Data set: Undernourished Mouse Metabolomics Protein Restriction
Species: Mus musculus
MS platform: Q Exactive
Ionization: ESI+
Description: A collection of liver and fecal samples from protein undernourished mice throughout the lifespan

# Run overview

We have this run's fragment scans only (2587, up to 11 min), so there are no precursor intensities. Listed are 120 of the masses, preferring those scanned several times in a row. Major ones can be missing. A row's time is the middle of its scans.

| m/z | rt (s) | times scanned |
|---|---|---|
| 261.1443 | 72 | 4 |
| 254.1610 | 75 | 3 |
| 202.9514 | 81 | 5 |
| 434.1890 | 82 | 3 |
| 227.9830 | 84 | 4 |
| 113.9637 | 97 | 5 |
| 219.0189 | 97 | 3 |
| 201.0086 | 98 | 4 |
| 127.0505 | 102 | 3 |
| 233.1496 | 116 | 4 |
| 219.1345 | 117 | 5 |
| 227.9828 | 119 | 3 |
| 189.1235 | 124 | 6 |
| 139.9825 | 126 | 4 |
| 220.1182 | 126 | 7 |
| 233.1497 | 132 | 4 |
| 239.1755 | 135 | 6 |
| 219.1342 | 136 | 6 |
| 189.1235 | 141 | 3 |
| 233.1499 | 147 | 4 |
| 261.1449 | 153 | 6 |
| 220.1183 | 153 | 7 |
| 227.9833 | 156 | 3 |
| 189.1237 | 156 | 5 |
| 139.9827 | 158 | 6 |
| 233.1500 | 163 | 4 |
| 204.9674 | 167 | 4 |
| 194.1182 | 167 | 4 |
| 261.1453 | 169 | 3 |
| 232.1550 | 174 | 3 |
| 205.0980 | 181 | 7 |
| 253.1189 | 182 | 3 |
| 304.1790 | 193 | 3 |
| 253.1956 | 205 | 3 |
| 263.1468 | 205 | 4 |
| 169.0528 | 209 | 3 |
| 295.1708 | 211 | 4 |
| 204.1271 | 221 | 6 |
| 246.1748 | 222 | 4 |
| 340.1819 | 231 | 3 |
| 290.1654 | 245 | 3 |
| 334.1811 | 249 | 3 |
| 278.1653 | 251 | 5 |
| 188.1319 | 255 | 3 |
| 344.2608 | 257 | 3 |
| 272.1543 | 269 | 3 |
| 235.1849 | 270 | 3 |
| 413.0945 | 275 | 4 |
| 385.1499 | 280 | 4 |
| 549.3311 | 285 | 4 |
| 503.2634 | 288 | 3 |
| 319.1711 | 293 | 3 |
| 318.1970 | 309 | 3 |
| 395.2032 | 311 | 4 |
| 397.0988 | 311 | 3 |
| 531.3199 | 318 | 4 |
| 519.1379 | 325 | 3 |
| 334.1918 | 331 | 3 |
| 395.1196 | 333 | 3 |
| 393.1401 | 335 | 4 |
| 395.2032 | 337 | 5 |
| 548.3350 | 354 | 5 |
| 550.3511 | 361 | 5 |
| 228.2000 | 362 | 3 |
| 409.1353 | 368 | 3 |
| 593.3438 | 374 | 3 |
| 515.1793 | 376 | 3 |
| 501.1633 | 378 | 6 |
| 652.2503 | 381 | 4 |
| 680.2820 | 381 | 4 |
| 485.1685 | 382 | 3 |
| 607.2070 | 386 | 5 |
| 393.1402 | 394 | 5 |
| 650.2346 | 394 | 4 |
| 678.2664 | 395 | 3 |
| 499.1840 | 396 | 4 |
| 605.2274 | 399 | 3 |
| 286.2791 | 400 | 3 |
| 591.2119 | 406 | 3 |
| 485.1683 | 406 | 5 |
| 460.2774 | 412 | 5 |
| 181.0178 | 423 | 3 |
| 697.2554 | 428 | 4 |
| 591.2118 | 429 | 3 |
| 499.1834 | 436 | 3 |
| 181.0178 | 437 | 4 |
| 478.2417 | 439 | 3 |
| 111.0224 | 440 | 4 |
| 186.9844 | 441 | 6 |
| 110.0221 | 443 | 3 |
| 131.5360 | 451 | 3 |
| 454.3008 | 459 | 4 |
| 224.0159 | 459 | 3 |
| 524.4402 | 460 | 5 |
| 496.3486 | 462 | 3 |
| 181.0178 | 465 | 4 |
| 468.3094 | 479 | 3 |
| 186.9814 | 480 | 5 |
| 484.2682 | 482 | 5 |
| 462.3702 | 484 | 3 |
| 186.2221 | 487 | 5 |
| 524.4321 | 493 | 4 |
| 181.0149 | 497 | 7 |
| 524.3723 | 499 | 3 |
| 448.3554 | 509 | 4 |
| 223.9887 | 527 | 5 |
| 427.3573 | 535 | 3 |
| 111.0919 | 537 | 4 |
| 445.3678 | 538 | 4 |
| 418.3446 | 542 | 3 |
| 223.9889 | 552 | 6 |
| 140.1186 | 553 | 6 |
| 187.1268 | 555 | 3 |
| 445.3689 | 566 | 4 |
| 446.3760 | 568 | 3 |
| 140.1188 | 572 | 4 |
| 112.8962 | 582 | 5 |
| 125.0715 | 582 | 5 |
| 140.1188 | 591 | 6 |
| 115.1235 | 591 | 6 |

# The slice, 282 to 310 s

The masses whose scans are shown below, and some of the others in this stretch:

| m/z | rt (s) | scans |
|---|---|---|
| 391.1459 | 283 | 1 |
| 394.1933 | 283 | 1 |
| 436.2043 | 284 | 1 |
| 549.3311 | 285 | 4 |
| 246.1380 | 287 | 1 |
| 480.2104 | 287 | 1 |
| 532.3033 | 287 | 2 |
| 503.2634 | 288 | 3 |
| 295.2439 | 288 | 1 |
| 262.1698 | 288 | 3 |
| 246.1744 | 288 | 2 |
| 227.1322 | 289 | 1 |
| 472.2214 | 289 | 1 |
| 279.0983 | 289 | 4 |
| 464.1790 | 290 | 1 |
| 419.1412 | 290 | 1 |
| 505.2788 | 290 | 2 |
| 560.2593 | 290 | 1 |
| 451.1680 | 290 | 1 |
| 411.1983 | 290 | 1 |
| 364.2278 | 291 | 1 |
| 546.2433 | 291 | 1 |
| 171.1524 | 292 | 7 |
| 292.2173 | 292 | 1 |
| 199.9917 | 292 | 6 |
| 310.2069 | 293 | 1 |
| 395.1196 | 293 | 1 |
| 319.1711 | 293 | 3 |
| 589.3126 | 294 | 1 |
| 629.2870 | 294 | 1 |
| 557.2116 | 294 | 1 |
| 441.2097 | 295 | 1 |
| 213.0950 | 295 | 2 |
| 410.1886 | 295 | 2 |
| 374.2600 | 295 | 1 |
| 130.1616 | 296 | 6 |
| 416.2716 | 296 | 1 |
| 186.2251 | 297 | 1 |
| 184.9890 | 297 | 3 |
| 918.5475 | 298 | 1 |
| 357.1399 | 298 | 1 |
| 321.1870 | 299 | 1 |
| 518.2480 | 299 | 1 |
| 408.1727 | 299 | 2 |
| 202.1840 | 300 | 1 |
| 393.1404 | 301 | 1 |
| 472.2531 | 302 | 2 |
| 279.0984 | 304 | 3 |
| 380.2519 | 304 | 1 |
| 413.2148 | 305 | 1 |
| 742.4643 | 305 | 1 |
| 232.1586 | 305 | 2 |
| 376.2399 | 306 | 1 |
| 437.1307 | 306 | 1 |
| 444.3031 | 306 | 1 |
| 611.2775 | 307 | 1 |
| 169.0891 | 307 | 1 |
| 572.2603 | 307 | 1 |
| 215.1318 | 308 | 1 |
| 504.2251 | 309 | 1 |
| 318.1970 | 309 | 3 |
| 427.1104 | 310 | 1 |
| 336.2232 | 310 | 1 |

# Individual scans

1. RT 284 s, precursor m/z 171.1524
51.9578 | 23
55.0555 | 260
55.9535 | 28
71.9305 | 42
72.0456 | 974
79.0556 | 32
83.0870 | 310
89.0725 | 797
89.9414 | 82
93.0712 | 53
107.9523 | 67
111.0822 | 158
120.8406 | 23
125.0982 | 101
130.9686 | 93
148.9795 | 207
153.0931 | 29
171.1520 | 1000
Low-mass fragments fit 83.0870 C6H11+, 72.0456 C3H6NO+, 55.0555 C4H7+. No confident formula. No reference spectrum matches.

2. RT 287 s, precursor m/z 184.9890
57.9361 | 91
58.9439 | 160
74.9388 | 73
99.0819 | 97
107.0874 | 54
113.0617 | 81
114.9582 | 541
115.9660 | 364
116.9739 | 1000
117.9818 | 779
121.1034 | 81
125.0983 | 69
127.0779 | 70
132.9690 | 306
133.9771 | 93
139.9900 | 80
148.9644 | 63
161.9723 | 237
Reads as inorganic or metal-containing ion. Confidence 0.80.

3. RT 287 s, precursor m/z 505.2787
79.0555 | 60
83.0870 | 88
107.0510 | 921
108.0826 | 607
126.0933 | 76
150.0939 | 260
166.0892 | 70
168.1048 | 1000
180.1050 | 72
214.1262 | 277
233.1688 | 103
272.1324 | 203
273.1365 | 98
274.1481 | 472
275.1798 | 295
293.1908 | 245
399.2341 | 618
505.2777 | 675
Low-mass fragments fit 83.0870 C6H11+, 79.0555 C6H7+. No confident formula. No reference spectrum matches.

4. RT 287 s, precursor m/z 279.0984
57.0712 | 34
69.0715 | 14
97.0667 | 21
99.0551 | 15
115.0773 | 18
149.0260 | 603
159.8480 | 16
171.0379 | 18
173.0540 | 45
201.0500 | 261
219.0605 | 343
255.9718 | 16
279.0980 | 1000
Precursor loses C6H6 to 201.0500. Low-mass fragments fit 57.0712 C4H9+. No confident formula. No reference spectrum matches.

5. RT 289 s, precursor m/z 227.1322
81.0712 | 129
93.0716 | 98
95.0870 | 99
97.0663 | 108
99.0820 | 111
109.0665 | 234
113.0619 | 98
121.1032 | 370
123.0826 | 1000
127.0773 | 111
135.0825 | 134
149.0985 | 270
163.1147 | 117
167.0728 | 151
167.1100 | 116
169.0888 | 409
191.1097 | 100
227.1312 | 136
Precursor loses 2 H2O to 191.1097, C2H4O2 to 167.1100, CH2O2 + H2O to 163.1147. Low-mass fragments fit 81.0712 C6H9+. No confident formula. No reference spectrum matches.

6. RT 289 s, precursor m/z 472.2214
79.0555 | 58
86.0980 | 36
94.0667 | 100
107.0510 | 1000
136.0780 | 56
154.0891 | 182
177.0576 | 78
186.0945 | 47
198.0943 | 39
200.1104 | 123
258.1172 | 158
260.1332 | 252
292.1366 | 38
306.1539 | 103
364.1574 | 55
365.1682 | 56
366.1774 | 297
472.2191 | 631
Tentative composition C22H34NO10+. This scan alone may not settle the call.

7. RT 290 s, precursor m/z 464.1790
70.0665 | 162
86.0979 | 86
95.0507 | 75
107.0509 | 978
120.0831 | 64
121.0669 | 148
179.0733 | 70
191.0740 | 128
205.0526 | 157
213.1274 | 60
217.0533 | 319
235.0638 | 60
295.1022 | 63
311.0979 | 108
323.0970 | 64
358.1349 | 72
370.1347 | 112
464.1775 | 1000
Low-mass fragments fit 86.0979 C5H12N+, 70.0665 C4H8N+. Often a marker: 70.0665 (proline immonium); isomers are possible. No confident formula. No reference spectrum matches.

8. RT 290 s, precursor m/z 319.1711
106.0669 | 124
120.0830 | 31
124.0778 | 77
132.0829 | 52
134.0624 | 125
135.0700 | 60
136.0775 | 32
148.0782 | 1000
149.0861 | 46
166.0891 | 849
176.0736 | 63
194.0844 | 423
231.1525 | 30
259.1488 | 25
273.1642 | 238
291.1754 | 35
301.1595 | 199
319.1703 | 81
Precursor loses H2O to 301.1595, CH2O2 to 273.1642. No confident formula. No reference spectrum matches.

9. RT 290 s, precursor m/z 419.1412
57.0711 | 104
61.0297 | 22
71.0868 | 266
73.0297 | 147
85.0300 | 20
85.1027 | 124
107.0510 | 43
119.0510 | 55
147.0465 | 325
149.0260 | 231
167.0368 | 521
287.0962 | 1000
Precursor loses C5H8O4 to 287.0962. Low-mass fragments fit 73.0297 C3H5O2+, 71.0868 C5H11+, 57.0711 C4H9+. No confident formula. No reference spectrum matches.

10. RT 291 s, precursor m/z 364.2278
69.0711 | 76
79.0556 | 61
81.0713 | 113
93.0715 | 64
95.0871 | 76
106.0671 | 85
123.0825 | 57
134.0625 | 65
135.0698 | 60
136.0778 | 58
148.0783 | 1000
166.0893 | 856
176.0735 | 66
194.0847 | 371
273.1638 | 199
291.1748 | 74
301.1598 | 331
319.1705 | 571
Precursor loses C2H7N to 319.1705, C3H9NO2 to 273.1638. Low-mass fragments fit 81.0713 C6H9+, 79.0556 C6H7+, 69.0711 C5H9+. No confident formula. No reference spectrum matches.

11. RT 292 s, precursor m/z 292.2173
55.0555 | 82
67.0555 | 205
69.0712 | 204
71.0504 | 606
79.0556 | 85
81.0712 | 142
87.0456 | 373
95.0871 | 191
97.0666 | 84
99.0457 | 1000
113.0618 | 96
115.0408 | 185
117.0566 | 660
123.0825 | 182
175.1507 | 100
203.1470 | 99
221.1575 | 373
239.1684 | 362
Low-mass fragments fit 81.0712 C6H9+, 79.0556 C6H7+, 71.0504 C4H7O+, 69.0712 C5H9+, 67.0555 C5H7+, 55.0555 C4H7+. No confident formula. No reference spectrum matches.

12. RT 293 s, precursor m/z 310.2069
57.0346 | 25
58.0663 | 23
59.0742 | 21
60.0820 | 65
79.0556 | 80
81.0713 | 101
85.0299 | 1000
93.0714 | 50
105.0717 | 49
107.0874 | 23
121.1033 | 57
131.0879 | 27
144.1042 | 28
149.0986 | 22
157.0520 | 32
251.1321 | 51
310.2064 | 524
Low-mass fragments fit 85.0299 C4H5O2+, 81.0713 C6H9+, 79.0556 C6H7+, 60.0820 C3H10N+. Often a marker: 85.0299 (the acylcarnitine marker); isomers are possible. No confident formula. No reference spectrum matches.

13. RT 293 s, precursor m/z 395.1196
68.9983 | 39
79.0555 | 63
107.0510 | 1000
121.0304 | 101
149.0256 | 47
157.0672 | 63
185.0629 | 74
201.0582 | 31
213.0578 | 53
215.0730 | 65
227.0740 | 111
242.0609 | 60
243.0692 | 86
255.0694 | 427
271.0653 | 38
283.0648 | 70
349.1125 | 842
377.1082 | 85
Precursor loses CH2O2 to 349.1125. Low-mass fragments fit 79.0555 C6H7+. Ranked ion formulas (unconfirmed): C19H18F3N2O4+, score 0.28; C19H24ClN2O3S+, score 0.24. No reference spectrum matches.

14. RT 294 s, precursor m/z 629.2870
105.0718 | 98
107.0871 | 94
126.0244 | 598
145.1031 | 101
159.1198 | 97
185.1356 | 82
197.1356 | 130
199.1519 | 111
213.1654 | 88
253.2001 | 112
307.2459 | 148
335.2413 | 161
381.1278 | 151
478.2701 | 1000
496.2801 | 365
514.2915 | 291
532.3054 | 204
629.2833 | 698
No confident formula. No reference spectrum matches.

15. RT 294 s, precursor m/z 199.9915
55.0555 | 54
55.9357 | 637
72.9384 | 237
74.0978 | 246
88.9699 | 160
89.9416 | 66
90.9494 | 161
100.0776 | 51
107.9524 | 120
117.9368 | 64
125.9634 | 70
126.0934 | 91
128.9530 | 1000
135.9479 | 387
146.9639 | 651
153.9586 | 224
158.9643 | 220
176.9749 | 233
Reads as inorganic or metal-containing ion. Confidence 0.80.

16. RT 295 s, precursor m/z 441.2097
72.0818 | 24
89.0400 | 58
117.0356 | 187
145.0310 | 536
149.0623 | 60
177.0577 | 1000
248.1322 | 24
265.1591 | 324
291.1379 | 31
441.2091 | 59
Tentative composition C20H34NaO9+. The call may need more than this one scan. Much of the strong signal is not assigned to this ion.

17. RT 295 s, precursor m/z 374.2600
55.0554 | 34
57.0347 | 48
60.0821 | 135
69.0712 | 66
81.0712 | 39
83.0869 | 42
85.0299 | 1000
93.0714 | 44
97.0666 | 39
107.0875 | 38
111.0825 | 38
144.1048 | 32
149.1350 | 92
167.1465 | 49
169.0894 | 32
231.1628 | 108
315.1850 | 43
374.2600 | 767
Low-mass fragments fit 85.0299 C4H5O2+, 69.0712 C5H9+, 60.0821 C3H10N+. Often a marker: 85.0299 (the acylcarnitine marker); isomers are possible. No confident formula. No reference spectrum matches.

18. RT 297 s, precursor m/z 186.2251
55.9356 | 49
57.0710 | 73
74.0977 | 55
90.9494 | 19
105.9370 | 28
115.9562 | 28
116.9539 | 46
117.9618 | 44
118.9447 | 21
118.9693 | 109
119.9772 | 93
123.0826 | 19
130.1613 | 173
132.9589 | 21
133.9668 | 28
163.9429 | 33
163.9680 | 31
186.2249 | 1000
Precursor loses C4H8 to 130.1613. No confident formula. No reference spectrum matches.

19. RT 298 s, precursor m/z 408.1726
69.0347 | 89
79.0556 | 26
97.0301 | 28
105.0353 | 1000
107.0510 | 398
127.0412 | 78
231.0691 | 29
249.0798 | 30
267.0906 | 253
Low-mass fragments fit 69.0347 C4H5O+. Ranked ion formulas (unconfirmed): C23H23FN3O3+, score 0.08. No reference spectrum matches.

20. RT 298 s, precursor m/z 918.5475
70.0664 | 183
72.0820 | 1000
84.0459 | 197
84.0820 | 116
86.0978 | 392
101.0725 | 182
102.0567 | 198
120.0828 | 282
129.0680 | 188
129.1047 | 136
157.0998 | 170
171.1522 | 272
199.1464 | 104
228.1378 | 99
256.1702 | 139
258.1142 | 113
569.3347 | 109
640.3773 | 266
Low-mass fragments fit 86.0978 C5H12N+, 84.0820 C5H10N+, 72.0820 C4H10N+, 70.0664 C4H8N+. Often a marker: 86.0978 (leucine or isoleucine immonium), 70.0664 (proline immonium); isomers are possible. No confident formula. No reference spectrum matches.

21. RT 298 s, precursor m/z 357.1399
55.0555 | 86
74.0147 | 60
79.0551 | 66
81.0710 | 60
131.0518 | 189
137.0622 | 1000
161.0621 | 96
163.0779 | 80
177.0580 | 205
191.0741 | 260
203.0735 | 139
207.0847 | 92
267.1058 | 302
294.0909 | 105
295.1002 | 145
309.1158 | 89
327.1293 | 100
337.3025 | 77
The ion is C17H22N2NaO5+. Another ion of the same compound would help confirm this. Much of the strong signal is not assigned to this ion.

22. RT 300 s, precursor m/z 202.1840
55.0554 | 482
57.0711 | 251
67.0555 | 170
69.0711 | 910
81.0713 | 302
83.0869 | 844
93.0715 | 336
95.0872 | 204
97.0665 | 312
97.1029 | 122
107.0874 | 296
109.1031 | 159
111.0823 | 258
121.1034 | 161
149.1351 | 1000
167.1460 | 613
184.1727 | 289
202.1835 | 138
Precursor loses H2O to 184.1727, H2O + NH3 to 167.1460. No confident formula. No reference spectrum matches.

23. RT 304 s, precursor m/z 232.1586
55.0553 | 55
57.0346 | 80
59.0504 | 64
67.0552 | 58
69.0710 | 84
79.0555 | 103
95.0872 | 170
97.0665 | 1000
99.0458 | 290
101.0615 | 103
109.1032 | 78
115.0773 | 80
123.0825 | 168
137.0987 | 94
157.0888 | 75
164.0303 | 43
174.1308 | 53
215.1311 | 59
Low-mass fragments fit 69.0710 C5H9+, 67.0552 C5H7+, 55.0553 C4H7+. No confident formula. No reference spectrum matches.

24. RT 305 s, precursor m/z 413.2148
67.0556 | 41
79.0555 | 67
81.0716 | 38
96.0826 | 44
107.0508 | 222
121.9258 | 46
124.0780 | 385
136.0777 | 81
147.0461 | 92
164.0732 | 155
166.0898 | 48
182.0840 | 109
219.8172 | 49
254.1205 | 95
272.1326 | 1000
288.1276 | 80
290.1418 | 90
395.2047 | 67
Tentative composition C19H34NaO8+. Another ion of the same compound would help confirm this. Much of the strong signal is not assigned to this ion.

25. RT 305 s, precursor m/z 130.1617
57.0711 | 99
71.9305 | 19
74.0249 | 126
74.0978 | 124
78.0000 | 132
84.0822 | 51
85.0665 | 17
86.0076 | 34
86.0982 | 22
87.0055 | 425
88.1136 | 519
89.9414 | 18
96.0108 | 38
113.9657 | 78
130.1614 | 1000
Precursor loses C3H6 to 88.1136. Low-mass fragments fit 74.0978 C4H12N+, 57.0711 C4H9+. No confident formula. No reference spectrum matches.

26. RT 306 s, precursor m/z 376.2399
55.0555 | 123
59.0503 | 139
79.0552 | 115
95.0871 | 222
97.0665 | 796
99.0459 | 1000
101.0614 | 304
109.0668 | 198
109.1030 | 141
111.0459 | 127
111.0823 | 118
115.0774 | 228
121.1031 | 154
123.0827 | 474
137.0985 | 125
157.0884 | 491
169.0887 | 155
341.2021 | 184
Precursor loses H2O + NH3 to 341.2021. Low-mass fragments fit 79.0552 C6H7+, 59.0503 C3H7O+, 55.0555 C4H7+. No confident formula. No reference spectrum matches.

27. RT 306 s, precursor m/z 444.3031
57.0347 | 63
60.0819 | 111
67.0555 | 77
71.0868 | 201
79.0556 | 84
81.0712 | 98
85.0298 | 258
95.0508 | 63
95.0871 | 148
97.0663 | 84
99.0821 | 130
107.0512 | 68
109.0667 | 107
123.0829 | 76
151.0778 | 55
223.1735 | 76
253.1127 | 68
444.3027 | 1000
Low-mass fragments fit 85.0298 C4H5O2+, 81.0712 C6H9+, 79.0556 C6H7+, 71.0868 C5H11+, 67.0555 C5H7+, 60.0819 C3H10N+, 57.0347 C3H5O+. Often a marker: 85.0298 (the acylcarnitine marker); isomers are possible. No confident formula. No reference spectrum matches.

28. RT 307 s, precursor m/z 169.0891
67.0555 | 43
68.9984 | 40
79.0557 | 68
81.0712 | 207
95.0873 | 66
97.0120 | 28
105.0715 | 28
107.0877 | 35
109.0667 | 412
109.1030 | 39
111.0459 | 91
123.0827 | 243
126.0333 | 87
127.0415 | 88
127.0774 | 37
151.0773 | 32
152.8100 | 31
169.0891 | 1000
Precursor loses C3H6 to 127.0415, CH2O2 to 123.0827, C2H4O2 to 109.0667, C2H2O3 to 95.0873. Low-mass fragments fit 81.0712 C6H9+, 79.0557 C6H7+, 67.0555 C5H7+. No confident formula. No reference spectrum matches.

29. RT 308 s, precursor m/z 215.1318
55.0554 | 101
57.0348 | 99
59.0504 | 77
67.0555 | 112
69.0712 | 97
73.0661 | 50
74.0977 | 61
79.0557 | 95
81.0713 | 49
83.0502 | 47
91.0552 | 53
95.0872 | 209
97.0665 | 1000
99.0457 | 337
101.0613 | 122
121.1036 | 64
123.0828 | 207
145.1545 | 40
Low-mass fragments fit 79.0557 C6H7+, 74.0977 C4H12N+, 69.0712 C5H9+, 67.0555 C5H7+, 55.0554 C4H7+. No confident formula. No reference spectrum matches.

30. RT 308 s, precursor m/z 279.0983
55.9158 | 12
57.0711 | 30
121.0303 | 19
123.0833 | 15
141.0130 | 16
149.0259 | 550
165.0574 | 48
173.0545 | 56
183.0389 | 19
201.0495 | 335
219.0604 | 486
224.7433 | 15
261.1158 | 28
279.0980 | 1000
Tentative composition C13H15N2O5+. The call may need more than this one scan. Confidence 0.67.
Peaks:
- m/z 57.0711 C4H9+
- m/z 173.0545 C6H9N2O4+
- m/z 201.0495 C7H9N2O5+ loss of C6H6
- m/z 279.0980 C13H15N2O5+ precursor

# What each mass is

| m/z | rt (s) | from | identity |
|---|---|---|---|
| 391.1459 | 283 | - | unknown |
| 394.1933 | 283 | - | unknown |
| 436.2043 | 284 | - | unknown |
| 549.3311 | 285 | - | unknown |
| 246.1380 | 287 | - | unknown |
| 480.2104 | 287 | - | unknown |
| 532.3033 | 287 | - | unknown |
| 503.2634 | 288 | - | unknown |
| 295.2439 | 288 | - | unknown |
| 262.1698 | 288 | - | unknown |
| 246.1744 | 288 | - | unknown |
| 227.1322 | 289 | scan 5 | unknown |
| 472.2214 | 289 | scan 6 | tentatively C22H34NO10+ |
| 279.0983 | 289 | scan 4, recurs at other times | unknown (perhaps background, or a peak's tail) |
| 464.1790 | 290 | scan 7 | unknown |
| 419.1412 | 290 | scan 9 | unknown |
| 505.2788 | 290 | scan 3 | unknown |
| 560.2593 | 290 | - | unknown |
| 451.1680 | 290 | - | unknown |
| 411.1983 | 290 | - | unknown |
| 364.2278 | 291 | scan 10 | unknown |
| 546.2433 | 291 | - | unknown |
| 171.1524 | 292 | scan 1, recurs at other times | unknown (perhaps background, or a peak's tail) |
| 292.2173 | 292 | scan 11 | unknown |
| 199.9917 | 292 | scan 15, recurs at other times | probably an inorganic or metal-containing ion (perhaps background, or a peak's tail) |
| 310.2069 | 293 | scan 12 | unknown |
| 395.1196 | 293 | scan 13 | unknown |
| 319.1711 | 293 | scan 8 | unknown |
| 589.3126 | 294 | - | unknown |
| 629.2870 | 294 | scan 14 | unknown |
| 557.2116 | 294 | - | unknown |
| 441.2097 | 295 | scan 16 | tentatively C20H34NaO9+ (the spectrum may be mixed) |
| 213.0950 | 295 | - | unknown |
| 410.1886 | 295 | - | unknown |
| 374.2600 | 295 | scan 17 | unknown |
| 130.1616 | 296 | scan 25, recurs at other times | unknown (perhaps background, or a peak's tail) |
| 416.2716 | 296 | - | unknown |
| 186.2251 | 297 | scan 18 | unknown |
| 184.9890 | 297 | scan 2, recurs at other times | probably an inorganic or metal-containing ion (perhaps background, or a peak's tail) |
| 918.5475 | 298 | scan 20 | unknown |
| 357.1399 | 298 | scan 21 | probably C17H22N2NaO5+ (the spectrum may be mixed) |
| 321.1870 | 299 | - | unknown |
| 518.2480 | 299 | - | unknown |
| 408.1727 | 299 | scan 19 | unknown |
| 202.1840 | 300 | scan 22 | unknown |
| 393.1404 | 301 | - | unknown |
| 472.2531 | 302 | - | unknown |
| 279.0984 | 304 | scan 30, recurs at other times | tentatively C13H15N2O5+ (perhaps background, or a peak's tail) |
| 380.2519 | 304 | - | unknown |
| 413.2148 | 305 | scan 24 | tentatively C19H34NaO8+ (the spectrum may be mixed) |
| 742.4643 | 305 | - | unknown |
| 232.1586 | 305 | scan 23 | unknown |
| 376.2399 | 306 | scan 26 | unknown |
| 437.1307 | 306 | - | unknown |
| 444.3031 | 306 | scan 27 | unknown |
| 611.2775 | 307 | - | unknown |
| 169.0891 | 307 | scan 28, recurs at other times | unknown (perhaps background, or a peak's tail) |
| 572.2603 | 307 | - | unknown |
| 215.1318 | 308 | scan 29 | unknown |
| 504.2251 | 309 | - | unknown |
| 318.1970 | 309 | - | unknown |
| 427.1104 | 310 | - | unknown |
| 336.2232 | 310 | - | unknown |